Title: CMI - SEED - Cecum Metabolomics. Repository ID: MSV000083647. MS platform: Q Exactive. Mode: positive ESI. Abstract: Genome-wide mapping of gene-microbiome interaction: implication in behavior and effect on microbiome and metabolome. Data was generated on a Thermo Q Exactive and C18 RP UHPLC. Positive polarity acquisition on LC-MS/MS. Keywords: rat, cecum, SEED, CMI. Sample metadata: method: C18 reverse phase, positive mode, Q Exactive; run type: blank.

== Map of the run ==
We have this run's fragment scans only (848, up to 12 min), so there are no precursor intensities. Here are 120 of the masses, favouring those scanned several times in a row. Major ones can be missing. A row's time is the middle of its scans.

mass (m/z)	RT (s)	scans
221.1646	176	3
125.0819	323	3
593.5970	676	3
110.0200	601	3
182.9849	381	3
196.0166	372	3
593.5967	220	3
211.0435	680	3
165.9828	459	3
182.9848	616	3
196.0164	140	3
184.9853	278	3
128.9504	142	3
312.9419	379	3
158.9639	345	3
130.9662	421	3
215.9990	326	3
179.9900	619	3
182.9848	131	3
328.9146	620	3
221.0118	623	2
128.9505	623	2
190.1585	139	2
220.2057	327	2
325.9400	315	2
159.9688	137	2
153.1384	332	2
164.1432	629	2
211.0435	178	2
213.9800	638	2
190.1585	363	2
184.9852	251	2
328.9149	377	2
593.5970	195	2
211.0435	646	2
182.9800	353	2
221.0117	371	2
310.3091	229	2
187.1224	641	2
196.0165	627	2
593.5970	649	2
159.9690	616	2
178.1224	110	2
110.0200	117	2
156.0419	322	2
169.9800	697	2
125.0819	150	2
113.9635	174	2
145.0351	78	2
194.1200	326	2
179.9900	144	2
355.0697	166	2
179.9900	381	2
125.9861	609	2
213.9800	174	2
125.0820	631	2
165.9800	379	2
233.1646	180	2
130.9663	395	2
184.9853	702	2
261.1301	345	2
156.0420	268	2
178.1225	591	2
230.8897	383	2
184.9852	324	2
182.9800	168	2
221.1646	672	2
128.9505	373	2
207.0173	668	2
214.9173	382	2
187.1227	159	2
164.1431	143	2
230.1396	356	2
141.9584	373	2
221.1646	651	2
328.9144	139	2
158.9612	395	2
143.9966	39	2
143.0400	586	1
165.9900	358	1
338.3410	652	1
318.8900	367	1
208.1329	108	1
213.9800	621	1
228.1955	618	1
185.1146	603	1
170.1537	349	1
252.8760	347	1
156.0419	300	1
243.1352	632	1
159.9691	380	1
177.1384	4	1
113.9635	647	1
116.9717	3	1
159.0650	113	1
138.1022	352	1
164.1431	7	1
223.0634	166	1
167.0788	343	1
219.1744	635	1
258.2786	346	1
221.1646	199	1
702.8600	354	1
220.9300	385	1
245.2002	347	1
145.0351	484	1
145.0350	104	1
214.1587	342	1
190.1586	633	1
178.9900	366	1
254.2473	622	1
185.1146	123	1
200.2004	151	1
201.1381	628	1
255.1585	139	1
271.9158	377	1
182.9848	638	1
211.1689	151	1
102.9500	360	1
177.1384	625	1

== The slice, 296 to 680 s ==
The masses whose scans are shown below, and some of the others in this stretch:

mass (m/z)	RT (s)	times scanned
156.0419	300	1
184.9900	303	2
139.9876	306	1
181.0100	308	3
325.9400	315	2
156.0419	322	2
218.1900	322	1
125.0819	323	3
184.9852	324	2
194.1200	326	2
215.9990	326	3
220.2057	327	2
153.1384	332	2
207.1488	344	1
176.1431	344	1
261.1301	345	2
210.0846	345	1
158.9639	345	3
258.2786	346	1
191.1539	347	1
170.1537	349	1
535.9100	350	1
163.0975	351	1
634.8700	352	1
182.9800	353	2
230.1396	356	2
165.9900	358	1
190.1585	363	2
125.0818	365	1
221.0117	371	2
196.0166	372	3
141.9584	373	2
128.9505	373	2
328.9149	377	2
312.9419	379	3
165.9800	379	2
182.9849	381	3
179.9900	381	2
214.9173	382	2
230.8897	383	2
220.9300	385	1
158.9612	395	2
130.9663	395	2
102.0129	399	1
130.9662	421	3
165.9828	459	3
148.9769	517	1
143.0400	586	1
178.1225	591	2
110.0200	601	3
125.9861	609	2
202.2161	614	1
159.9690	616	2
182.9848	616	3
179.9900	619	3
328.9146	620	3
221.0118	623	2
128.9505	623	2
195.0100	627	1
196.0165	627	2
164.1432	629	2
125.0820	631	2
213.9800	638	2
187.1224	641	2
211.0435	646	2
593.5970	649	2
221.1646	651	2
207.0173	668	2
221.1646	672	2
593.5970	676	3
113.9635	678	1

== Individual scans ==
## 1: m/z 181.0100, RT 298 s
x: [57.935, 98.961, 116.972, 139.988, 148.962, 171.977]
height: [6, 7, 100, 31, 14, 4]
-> Likely inorganic or metal-containing ion.

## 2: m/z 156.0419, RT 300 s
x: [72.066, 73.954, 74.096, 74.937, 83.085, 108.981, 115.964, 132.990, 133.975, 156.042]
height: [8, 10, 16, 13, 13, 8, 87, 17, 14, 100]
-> Likely inorganic or metal-containing ion.

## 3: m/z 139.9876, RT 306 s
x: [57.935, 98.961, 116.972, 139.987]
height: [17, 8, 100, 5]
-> Likely inorganic or metal-containing ion.

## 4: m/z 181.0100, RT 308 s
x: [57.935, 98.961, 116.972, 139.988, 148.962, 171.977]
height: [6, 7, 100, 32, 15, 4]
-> Likely inorganic or metal-containing ion.

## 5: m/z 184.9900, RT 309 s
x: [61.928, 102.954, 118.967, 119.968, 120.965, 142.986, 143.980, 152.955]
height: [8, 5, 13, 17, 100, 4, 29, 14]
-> Likely inorganic or metal-containing ion.

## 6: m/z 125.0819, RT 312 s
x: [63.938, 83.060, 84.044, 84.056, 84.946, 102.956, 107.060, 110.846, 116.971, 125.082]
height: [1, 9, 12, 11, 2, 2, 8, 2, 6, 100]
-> Best ion formula, uncertain: C5H9N4+.

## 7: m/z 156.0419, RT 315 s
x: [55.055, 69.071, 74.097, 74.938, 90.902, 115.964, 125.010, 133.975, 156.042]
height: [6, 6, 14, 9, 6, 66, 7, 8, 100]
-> Likely inorganic or metal-containing ion. This scan alone may not settle the call.

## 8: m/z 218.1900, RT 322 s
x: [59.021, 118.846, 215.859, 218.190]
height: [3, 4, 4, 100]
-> Best ion formula, uncertain: C15H24N+.

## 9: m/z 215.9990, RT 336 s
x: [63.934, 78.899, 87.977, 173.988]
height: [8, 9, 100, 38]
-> Likely inorganic or metal-containing ion.

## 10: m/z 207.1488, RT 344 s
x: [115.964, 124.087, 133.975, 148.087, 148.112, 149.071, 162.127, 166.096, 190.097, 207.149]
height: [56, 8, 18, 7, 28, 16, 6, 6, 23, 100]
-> Mass differences fit CH3NO to 162.127.

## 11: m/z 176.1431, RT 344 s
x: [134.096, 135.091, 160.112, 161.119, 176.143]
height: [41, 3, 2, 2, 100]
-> Ion formula C12H18N+; adduct and structure open.

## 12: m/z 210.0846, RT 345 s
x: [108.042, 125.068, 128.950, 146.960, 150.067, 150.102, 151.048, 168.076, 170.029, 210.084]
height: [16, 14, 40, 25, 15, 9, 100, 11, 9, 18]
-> Best ion formula, uncertain: C7H13N3NaO3+.

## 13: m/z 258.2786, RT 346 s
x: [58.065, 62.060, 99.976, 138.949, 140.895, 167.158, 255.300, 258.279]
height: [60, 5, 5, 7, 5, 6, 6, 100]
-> Ion formula C16H36NO+; adduct and structure open.

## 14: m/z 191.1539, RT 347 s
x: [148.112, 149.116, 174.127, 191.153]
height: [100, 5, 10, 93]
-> C12H19N2+; most likely C12H18N2 as [M+H]+. No structure assigned.

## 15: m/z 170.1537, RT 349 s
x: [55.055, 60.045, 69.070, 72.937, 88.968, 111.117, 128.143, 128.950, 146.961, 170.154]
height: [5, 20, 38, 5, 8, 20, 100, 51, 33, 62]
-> Ion formula C10H20NO+; adduct and structure open.

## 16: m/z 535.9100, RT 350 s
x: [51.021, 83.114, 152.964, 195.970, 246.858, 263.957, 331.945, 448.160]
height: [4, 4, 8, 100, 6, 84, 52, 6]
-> Likely inorganic or metal-containing ion.

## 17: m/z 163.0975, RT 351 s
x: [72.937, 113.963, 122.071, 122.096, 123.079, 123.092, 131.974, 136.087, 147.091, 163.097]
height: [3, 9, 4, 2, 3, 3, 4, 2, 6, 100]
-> Best ion formula, uncertain: C8H11N4+.

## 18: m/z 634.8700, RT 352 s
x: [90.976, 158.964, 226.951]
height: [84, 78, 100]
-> Likely inorganic or metal-containing ion.

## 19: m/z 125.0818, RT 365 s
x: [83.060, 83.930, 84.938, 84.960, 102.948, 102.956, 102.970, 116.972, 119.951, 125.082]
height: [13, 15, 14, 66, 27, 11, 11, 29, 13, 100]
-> Best ion formula, uncertain: C5H9N4+.

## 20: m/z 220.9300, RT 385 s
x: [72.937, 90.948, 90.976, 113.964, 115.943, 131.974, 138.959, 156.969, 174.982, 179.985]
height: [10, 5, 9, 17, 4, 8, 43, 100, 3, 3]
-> Likely inorganic or metal-containing ion.

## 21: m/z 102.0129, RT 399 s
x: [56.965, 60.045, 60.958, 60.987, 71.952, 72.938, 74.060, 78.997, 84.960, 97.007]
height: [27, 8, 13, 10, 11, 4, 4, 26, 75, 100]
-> Likely inorganic or metal-containing ion.

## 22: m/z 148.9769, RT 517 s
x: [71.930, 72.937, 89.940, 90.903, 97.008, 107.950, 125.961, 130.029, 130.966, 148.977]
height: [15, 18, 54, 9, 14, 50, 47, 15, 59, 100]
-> Likely inorganic or metal-containing ion.

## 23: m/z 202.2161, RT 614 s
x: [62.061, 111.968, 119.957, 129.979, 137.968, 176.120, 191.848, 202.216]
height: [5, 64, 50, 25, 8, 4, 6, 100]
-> Likely inorganic or metal-containing ion.

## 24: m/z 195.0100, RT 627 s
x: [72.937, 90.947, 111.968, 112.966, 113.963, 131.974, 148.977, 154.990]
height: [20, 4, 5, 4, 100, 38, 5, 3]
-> Likely inorganic or metal-containing ion.

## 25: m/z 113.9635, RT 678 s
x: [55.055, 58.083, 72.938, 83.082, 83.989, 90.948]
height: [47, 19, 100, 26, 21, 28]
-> Likely inorganic or metal-containing ion.

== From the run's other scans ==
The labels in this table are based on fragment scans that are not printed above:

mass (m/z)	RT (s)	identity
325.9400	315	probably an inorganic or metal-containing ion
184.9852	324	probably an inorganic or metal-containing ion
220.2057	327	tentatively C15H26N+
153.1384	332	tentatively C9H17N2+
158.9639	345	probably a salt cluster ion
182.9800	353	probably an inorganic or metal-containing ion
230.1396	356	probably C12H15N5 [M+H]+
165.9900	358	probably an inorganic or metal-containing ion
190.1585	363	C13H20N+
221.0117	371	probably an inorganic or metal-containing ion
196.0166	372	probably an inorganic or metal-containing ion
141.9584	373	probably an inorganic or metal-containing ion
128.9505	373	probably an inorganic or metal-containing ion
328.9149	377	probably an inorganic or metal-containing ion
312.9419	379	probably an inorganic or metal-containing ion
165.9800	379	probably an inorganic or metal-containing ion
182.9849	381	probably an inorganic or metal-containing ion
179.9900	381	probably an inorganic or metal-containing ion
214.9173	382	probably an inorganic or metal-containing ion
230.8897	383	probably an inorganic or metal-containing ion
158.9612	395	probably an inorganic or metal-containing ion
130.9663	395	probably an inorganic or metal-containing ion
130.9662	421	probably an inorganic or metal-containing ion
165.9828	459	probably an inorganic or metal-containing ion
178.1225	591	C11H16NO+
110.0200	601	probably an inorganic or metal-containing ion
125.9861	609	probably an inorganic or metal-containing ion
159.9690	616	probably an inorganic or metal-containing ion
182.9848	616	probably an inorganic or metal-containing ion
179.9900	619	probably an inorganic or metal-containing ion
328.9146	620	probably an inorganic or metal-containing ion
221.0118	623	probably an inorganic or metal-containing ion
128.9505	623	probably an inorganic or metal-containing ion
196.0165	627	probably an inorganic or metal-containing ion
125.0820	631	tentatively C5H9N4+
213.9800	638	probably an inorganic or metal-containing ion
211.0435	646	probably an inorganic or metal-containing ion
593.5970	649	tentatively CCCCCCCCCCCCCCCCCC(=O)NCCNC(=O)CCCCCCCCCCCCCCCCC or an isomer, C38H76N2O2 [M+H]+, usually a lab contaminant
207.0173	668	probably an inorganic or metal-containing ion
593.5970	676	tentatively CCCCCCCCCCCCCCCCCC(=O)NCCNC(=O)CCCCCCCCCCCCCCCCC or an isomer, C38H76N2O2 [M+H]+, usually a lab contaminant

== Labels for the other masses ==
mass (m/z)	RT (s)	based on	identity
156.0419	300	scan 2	probably an inorganic or metal-containing ion
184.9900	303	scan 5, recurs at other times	probably an inorganic or metal-containing ion (perhaps background, or a peak's tail)
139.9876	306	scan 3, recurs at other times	probably an inorganic or metal-containing ion (perhaps background, or a peak's tail)
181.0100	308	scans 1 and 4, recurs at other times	probably an inorganic or metal-containing ion (perhaps background, or a peak's tail)
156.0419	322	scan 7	probably an inorganic or metal-containing ion
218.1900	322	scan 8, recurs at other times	tentatively C15H24N+ (perhaps background, or a peak's tail)
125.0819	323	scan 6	tentatively C5H9N4+
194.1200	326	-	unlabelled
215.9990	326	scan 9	probably an inorganic or metal-containing ion
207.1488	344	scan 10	unlabelled
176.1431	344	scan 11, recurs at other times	C12H18N+ (perhaps background, or a peak's tail)
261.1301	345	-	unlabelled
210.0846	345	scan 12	tentatively C7H13N3NaO3+
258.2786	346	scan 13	C16H36NO+
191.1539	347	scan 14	probably C12H18N2 [M+H]+
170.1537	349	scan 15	C10H20NO+
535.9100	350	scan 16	probably an inorganic or metal-containing ion
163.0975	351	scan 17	tentatively C8H11N4+
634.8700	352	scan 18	probably an inorganic or metal-containing ion
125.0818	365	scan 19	tentatively C5H9N4+
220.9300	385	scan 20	probably an inorganic or metal-containing ion
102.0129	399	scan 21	probably an inorganic or metal-containing ion
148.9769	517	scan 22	probably an inorganic or metal-containing ion
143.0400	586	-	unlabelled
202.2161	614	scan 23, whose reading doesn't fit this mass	unlabelled
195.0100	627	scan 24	probably an inorganic or metal-containing ion
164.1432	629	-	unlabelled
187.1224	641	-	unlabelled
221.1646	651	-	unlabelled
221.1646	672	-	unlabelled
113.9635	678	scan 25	probably an inorganic or metal-containing ion